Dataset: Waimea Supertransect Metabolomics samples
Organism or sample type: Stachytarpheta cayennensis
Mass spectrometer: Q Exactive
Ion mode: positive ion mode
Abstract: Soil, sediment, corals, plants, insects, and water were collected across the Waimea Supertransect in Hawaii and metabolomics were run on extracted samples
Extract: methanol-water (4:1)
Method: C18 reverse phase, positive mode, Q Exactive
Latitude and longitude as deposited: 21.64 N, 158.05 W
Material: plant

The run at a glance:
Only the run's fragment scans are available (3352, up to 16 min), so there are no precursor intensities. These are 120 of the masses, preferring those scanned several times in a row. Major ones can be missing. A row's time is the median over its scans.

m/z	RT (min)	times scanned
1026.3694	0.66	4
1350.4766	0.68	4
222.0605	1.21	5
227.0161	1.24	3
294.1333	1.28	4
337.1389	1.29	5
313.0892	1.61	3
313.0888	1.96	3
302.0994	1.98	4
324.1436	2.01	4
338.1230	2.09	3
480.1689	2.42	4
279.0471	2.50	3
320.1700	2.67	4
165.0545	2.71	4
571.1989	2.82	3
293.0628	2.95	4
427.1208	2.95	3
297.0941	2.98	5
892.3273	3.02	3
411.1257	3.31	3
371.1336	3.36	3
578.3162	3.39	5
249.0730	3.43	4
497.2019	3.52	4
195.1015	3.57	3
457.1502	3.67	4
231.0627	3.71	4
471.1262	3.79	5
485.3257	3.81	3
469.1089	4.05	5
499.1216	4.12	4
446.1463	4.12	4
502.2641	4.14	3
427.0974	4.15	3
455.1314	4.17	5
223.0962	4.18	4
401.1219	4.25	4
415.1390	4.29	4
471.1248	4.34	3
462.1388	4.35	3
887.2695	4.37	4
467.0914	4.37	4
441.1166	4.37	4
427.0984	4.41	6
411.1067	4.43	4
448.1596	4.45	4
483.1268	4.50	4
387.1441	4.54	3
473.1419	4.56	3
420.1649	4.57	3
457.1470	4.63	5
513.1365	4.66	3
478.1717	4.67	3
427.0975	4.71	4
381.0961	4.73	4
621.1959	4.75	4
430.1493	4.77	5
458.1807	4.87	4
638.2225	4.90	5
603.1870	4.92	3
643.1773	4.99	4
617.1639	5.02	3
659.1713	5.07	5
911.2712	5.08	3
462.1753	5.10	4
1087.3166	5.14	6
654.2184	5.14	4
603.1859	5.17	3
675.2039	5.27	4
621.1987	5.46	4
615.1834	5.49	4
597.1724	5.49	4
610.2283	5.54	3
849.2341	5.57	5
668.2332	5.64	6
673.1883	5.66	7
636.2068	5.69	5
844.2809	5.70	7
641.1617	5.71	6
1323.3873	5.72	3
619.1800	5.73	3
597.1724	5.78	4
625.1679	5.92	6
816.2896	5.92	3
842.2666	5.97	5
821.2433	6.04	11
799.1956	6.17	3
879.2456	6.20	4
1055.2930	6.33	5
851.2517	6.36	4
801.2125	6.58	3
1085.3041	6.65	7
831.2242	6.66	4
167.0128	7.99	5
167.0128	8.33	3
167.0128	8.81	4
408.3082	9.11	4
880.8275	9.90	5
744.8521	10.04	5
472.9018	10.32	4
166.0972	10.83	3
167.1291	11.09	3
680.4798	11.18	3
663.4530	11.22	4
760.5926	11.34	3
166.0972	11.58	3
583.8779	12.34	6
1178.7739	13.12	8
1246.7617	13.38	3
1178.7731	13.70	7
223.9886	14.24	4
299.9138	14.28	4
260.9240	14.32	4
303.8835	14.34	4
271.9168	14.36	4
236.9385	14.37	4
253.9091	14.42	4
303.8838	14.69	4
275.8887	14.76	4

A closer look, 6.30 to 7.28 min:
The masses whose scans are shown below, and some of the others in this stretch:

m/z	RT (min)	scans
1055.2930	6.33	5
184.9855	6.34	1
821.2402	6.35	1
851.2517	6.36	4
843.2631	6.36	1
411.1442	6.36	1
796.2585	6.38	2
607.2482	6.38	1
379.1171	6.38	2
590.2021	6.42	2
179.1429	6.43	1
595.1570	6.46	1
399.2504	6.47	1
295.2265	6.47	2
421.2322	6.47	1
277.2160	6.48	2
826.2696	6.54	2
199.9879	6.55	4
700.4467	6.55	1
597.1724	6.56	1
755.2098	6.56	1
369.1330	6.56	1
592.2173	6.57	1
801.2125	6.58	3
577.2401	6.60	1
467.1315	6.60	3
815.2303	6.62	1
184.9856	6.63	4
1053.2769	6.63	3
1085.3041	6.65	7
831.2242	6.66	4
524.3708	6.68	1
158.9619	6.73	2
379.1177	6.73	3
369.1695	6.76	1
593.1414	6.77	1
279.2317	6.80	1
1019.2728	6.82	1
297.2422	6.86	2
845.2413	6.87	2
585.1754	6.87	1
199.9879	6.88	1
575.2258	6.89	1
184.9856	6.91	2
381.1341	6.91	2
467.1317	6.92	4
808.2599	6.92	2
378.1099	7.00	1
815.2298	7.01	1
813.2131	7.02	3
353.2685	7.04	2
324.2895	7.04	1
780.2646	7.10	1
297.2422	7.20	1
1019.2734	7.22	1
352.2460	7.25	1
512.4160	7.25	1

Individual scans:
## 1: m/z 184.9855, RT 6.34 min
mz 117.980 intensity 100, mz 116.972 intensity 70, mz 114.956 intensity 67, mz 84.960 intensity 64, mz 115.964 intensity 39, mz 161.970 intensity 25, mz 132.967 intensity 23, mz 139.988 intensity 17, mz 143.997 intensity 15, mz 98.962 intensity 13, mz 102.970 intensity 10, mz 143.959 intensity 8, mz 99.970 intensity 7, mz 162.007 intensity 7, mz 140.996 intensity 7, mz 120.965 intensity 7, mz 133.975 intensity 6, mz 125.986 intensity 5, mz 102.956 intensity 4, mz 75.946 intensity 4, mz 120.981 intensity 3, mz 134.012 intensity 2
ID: Reads as inorganic or metal-containing ion.

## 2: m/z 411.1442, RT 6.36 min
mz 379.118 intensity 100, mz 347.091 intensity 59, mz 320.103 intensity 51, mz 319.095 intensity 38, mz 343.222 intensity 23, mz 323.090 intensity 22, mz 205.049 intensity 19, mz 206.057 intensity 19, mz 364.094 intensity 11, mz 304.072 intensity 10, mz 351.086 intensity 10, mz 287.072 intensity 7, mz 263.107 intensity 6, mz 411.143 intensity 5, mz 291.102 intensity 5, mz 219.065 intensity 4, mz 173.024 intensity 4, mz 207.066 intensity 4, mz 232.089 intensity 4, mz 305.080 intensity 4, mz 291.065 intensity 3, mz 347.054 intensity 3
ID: Ion C23H23O7+, likely [M+H]+ of C23H22O7; structure open.
Peak assignments: 411.143 = precursor; 379.118 = C22H19O6+ (loss of CH4O); 364.094 = C21H16O6+•; 351.086 = C20H15O6+ (loss of C3H8O); 347.091 = C21H15O5+; 291.102 = C19H15O3+; 263.107 = C18H15O2+; 219.065 = C12H11O4+; 207.066 = C11H11O4+; 206.057 = C11H10O4+•

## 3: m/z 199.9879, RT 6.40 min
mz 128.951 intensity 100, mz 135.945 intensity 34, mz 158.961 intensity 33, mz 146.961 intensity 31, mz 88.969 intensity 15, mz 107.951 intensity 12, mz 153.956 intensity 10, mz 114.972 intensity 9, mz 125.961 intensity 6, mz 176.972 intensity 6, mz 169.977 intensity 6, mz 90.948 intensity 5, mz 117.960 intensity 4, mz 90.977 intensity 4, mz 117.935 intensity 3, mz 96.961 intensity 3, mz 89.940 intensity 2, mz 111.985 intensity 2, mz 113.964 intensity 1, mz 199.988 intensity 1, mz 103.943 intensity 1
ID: Reads as inorganic or metal-containing ion.

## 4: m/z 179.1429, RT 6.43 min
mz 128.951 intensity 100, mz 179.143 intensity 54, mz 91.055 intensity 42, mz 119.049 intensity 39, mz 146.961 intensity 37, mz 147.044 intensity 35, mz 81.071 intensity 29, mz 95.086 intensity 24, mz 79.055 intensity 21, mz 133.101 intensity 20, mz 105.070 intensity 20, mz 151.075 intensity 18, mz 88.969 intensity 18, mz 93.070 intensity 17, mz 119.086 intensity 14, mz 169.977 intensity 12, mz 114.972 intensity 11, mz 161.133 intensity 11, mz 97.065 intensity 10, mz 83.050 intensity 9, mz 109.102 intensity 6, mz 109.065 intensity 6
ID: Composition C12H19O+; not identified further.

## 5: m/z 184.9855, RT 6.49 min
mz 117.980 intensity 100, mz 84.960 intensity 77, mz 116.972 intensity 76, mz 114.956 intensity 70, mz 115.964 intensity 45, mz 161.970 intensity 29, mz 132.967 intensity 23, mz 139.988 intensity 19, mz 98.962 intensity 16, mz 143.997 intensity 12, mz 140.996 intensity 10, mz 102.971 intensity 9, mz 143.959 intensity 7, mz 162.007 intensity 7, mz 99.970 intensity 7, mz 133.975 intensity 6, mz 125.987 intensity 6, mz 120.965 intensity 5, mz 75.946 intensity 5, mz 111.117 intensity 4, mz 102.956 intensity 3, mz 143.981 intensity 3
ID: Reads as inorganic or metal-containing ion.

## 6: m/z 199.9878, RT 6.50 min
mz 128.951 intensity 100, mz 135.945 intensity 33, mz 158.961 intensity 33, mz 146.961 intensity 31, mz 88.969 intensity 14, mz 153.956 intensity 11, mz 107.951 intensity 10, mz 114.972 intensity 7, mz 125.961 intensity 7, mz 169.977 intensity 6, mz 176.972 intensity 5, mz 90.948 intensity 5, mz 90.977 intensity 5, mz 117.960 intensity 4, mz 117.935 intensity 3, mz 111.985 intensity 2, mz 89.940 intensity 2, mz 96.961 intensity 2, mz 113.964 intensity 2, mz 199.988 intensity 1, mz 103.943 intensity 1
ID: Reads as inorganic or metal-containing ion.

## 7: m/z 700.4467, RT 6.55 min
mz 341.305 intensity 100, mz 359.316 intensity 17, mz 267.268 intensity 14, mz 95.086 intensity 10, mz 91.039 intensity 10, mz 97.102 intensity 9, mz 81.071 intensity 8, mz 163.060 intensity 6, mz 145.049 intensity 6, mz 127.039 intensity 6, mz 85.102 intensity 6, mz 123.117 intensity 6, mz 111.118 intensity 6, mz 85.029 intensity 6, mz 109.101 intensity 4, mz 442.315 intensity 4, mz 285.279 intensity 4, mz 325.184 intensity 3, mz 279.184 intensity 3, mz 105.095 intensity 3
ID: Tentative composition C33H66NO14+.
Peak assignments: 359.316 = C21H43O4+; 341.305 = C21H41O3+; 267.268 = C18H35O+; 163.060 = C6H11O5+; 145.049 = C6H9O4+; 127.039 = C6H7O3+; 123.117 = C9H15+; 111.118 = C8H15+; 109.101 = C8H13+; 97.102 = C7H13+; 95.086 = C7H11+; 91.039 = C3H7O3+; 85.102 = C6H13+; 85.029 = C4H5O2+; 81.071 = C6H9+

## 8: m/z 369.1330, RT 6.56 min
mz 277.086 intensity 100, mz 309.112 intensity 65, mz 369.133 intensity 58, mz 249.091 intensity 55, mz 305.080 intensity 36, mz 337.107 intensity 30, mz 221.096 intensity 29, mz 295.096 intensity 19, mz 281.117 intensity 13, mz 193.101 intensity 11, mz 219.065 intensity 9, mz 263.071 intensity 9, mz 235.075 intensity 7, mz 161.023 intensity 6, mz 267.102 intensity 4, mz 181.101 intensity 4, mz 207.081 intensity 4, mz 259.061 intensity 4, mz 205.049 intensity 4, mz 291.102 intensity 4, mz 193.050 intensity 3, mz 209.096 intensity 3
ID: Ion C21H21O6+, likely [M+H]+ of C21H20O6; structure open.
Peak assignments: 369.133 = precursor; 337.107 = C20H17O5+ (loss of CH4O); 281.117 = C18H17O3+ (loss of C3H4O3); 277.086 = C18H13O3+ (loss of C3H8O3); 267.102 = C17H15O3+; 263.071 = C17H11O3+; 259.061 = C14H11O5+; 249.091 = C17H13O2+; 235.075 = C16H11O2+; 221.096 = C16H13O+; 219.065 = C12H11O4+; 207.081 = C15H11O+; 193.101 = C15H13+; 181.101 = C14H13+; 161.023 = C9H5O3+

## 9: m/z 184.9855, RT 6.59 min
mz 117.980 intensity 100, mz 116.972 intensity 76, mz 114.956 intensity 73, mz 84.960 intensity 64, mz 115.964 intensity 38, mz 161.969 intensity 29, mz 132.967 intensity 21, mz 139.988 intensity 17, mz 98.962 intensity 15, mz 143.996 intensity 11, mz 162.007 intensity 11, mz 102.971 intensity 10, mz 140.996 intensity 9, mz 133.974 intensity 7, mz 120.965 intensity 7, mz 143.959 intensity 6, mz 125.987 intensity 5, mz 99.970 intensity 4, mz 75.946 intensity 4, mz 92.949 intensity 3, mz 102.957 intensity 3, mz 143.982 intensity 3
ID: Reads as inorganic or metal-containing ion.

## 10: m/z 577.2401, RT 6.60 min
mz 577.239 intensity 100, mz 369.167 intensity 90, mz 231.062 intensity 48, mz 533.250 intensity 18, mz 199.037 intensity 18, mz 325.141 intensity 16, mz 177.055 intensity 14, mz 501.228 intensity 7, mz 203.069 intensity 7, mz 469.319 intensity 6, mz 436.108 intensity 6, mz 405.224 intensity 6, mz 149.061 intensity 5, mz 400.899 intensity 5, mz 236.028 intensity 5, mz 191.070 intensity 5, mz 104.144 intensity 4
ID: Tentative composition C31H38NaO9+.
Ranked candidates for C31H38O9 [M+Na]+: C=C1C(=O)C23C(OC(=O)C=Cc4ccc(OC)c(OC)c4)C1CCC2C12COC3(O)C(O)C1C(C)(C)CCC2O 0.34; none of these 0.66
Peak assignments: 577.239 = precursor; 533.250 = C30H38NaO7+ (loss of CO2); 501.228 = C31H33O6+; 405.224 = C30H29O+; 369.167 = C20H26NaO5+; 325.141 = C18H22NaO4+; 231.062 = C11H12NaO4+; 203.069 = C10H12NaO3+; 199.037 = C10H8NaO3+; 191.070 = C11H11O3+; 177.055 = C10H9O3+; 149.061 = C9H9O2+

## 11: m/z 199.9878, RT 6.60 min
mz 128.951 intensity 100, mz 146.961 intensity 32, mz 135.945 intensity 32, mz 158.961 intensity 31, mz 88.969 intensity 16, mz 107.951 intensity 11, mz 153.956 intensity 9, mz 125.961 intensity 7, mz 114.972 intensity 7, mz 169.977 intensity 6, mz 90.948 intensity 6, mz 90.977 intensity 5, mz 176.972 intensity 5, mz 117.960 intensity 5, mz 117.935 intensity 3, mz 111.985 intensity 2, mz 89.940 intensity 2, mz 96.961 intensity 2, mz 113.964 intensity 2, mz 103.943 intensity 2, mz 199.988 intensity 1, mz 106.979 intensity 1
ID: Reads as inorganic or metal-containing ion.

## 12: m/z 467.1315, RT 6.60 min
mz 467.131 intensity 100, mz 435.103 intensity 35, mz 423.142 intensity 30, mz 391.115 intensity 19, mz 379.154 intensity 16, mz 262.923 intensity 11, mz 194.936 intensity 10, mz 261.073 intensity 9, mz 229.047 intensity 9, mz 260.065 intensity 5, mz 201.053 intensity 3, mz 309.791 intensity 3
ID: Ion C23H24NaO9+, likely [M+Na]+ of C23H24O9; structure open.
Peak assignments: 467.131 = precursor; 423.142 = C22H24NaO7+ (loss of CO2); 391.115 = C21H20NaO6+ (loss of C2H4O3); 261.073 = C12H14NaO5+; 260.065 = C12H13NaO5+•; 229.047 = C11H10NaO4+; 201.053 = C10H10NaO3+

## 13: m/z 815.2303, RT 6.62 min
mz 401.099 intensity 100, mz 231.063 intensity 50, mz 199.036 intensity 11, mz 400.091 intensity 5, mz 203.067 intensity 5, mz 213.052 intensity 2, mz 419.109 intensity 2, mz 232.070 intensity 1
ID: Tentative composition C44H40NaO14+.
Peak assignments: 401.099 = C22H18NaO6+; 231.063 = C11H12NaO4+; 199.036 = C10H8NaO3+

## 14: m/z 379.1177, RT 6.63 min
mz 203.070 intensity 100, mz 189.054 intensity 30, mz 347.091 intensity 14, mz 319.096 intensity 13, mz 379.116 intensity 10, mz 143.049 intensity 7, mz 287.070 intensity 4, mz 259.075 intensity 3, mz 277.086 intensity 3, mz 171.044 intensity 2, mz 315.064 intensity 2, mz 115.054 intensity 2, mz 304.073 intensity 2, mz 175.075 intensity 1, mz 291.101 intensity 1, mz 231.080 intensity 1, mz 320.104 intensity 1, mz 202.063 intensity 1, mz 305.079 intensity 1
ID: Tentative composition C22H19O6+.
Peak assignments: 379.116 = precursor; 347.091 = C21H15O5+ (loss of CH4O); 203.070 = C12H11O3+; 189.054 = C11H9O3+; 143.049 = C10H7O+

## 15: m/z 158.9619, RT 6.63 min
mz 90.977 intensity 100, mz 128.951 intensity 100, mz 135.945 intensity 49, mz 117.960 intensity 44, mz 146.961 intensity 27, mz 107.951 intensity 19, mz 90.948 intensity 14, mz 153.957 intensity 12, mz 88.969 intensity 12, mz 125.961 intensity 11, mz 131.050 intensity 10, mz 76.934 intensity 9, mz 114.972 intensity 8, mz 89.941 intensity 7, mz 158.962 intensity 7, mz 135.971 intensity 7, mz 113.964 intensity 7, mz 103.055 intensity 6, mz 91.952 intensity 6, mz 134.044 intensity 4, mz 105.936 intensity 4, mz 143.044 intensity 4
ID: Reads as salt cluster ion.

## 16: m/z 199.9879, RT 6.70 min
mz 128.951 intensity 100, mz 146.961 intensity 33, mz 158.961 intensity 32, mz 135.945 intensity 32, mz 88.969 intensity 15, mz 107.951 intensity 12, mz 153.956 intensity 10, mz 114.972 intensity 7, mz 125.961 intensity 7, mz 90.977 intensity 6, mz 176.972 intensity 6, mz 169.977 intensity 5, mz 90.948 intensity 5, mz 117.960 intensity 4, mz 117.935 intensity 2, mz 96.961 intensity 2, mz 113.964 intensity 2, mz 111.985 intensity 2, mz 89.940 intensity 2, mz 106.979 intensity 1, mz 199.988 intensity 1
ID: Reads as inorganic or metal-containing ion.

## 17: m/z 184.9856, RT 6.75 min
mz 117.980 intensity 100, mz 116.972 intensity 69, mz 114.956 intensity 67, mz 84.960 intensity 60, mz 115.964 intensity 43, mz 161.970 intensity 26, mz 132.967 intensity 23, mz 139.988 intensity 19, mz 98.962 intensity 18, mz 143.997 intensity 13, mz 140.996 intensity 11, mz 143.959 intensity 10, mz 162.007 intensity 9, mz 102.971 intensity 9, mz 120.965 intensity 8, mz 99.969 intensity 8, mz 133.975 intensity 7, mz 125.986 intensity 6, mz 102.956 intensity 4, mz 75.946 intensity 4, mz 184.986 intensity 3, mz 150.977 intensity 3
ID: Reads as inorganic or metal-containing ion.

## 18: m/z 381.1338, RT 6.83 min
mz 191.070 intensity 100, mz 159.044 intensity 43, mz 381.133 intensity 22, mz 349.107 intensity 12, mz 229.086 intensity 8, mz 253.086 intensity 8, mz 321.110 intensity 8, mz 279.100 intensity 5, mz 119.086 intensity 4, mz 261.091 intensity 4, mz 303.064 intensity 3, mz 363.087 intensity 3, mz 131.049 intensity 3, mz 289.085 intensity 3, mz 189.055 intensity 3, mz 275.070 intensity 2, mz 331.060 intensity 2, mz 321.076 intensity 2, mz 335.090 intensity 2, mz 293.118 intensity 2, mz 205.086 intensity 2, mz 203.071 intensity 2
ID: Tentative composition C22H21O6+.
Peak assignments: 381.133 = precursor; 349.107 = C21H17O5+ (loss of CH4O); 253.086 = C16H13O3+; 229.086 = C14H13O3+; 191.070 = C11H11O3+; 159.044 = C10H7O2+

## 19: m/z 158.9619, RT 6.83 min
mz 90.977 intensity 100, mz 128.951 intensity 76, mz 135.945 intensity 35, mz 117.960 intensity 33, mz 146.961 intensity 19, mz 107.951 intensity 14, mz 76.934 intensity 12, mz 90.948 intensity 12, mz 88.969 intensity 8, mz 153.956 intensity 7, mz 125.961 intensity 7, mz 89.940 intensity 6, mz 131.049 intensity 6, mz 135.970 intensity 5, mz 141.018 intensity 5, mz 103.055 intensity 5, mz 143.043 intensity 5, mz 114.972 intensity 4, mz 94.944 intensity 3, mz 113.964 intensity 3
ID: Reads as salt cluster ion.

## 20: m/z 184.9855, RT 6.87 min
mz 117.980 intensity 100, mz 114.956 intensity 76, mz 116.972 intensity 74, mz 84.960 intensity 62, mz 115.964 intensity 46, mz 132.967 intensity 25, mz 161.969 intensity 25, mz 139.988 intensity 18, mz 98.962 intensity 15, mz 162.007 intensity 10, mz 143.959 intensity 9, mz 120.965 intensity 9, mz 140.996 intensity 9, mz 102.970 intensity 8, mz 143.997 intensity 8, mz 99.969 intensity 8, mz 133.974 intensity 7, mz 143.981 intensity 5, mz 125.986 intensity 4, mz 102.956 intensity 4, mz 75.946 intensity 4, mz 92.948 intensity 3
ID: Reads as inorganic or metal-containing ion.

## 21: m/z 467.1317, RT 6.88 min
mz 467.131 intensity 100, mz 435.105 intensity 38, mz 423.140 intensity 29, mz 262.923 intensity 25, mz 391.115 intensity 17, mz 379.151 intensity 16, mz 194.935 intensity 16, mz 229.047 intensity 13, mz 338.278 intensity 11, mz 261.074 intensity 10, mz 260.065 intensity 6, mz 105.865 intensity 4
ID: Ion C23H24NaO9+, likely [M+Na]+ of C23H24O9; structure open.

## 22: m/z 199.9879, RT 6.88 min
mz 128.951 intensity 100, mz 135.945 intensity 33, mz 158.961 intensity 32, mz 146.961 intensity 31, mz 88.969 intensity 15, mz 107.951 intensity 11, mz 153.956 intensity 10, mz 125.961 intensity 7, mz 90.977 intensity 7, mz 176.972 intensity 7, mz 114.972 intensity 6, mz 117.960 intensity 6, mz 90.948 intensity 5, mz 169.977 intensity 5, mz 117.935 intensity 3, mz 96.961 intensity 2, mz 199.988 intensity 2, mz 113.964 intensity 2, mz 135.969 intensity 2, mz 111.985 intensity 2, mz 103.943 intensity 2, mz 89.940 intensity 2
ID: Reads as inorganic or metal-containing ion.

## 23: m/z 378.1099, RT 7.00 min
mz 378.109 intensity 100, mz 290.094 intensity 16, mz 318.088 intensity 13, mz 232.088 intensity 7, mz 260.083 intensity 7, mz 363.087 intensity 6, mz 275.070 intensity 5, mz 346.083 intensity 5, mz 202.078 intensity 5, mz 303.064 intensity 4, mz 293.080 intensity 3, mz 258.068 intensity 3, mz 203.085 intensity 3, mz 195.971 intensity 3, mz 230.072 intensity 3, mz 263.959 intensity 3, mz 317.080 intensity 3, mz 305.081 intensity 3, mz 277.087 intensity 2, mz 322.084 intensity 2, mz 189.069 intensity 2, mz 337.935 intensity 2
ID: Tentative composition C19H21ClNO5+.
Ranked candidates for C19H20ClNO5 [M+H]+: COC(=O)C1=C(C)C(C(C)=O)(C(=O)OC)NC(C)=C1c1ccccc1Cl 0.21; none of these 0.79
Peak assignments: 378.109 = precursor; 363.087 = C18H18ClNO5+•; 322.084 = C16H17ClNO4+ (loss of C3H4O); 290.094 = C19H14O3+•; 277.087 = C18H13O3+; 275.070 = C15H14ClNO2+•; 258.068 = C15H13ClNO+; 232.088 = C17H12O+•; 230.072 = C17H10O+•; 203.085 = C16H11+; 202.078 = C16H10+•

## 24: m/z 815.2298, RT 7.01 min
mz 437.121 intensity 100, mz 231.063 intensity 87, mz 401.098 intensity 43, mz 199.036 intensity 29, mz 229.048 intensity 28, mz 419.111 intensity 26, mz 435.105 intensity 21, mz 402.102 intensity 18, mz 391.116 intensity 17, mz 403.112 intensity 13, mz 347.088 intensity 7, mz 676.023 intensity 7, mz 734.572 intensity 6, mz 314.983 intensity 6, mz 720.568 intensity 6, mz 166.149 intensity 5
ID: Tentative composition C44H40NaO14+.
Peak assignments: 437.121 = C22H22NaO8+; 435.105 = C22H20NaO8+; 419.111 = C22H20NaO7+; 391.116 = C21H20NaO6+; 231.063 = C11H12NaO4+; 229.048 = C11H10NaO4+

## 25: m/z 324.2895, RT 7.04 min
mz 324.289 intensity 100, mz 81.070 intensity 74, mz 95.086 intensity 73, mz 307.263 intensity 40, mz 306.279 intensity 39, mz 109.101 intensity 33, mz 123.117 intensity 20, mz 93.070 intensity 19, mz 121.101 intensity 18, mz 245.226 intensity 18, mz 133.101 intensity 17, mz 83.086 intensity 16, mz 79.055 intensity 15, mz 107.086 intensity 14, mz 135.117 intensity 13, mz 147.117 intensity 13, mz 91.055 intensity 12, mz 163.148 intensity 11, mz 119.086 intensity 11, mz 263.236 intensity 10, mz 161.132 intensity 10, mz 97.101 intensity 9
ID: Ion C20H38NO2+, likely [M+H]+ of C20H37NO2; structure open.
Peak assignments: 324.289 = precursor; 307.263 = C20H35O2+ (loss of NH3); 306.279 = C20H36NO+ (loss of H2O); 245.226 = C18H29+; 163.148 = C12H19+; 161.132 = C12H17+; 147.117 = C11H15+; 135.117 = C10H15+; 133.101 = C10H13+; 123.117 = C9H15+; 121.101 = C9H13+; 119.086 = C9H11+; 109.101 = C8H13+; 107.086 = C8H11+; 97.101 = C7H13+; 95.086 = C7H11+; 93.070 = C7H9+; 91.055 = C7H7+; 83.086 = C6H11+; 81.070 = C6H9+; 79.055 = C6H7+

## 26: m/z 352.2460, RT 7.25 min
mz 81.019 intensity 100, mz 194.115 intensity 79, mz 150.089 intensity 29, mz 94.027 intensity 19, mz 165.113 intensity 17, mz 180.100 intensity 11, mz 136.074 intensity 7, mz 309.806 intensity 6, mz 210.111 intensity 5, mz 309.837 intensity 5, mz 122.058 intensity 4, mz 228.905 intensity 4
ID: Ion C18H35NNaO4+, likely [M+Na]+ of C18H35NO4; structure open.
Ranked candidates for C18H35NO4 [M+Na]+: CCCCCCCCC1OOC(CCCCCCCC(N)=O)O1 (in silico) 0.19; none of these 0.81
Peak assignments: 210.111 = C9H17NNaO3+; 194.115 = C9H17NNaO2+; 180.100 = C8H15NNaO2+; 165.113 = C7H17O4+; 150.089 = C7H13NNaO+; 136.074 = C6H11NNaO+; 122.058 = C5H9NNaO+; 94.027 = C3H5NNaO+

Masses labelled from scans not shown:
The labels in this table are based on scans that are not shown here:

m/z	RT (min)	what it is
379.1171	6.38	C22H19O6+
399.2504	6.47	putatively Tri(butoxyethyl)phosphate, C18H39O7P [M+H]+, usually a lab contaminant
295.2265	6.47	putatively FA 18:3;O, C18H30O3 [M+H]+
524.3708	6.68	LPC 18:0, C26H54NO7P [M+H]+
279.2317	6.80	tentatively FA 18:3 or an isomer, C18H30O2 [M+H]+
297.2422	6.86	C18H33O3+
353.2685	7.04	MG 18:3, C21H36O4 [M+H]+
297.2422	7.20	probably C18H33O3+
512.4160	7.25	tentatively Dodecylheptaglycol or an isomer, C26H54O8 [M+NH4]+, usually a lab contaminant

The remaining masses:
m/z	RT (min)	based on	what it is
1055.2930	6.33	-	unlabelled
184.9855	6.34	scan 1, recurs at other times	probably an inorganic or metal-containing ion (perhaps background, or a peak's tail)
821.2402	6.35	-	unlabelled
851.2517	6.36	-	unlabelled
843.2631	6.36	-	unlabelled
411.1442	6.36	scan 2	probably C23H22O7 [M+H]+
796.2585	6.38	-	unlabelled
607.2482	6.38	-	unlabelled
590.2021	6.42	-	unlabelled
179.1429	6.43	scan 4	probably C12H19O+
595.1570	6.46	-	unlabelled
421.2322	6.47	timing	probably [M+Na]+ of the molecule that gives 399.2504 (putatively Tri(butoxyethyl)phosphate), usually a lab contaminant
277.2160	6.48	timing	probably [M+H-H2O]+ of the molecule that gives 295.2265 (putatively FA 18:3;O)
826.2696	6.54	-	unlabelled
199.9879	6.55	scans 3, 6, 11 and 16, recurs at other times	probably an inorganic or metal-containing ion (perhaps background, or a peak's tail)
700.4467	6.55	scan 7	tentatively C33H66NO14+
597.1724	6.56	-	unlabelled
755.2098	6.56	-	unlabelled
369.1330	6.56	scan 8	probably C21H20O6 [M+H]+
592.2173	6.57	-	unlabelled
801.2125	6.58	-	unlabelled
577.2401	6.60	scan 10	tentatively C31H38NaO9+
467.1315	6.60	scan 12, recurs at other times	probably C23H24O9 [M+Na]+ (perhaps background, or a peak's tail)
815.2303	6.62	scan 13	tentatively C44H40NaO14+
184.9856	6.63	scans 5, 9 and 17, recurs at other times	probably an inorganic or metal-containing ion (perhaps background, or a peak's tail)
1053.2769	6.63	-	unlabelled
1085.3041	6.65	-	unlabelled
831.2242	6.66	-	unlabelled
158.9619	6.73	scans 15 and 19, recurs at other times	probably a salt cluster ion (perhaps background, or a peak's tail)
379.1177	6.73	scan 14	tentatively C22H19O6+
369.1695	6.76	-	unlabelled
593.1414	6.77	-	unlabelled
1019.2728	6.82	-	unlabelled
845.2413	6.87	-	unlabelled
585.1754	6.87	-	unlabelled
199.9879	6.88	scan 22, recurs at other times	probably an inorganic or metal-containing ion (perhaps background, or a peak's tail)
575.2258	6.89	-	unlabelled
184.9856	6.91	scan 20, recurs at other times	probably an inorganic or metal-containing ion (perhaps background, or a peak's tail)
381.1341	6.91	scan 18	tentatively C22H21O6+
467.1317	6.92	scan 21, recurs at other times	probably C23H24O9 [M+Na]+ (perhaps background, or a peak's tail)
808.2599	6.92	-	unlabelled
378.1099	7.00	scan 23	tentatively C19H21ClNO5+
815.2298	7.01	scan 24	tentatively C44H40NaO14+
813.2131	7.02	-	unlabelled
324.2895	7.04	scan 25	probably C20H37NO2 [M+H]+
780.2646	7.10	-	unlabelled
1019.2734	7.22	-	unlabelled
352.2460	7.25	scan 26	probably C18H35NO4 [M+Na]+

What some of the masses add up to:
- At 6.47 min, 2 masses probably come from one molecule, putatively Tri(butoxyethyl)phosphate (C18H39O7P), usually a lab contaminant: 399.2504 [M+H]+ and 421.2322 [M+Na]+.
- At 6.47 min, 2 masses probably come from one molecule, putatively FA 18:3;O (C18H30O3): 295.2265 [M+H]+ and 277.2160 [M+H-H2O]+.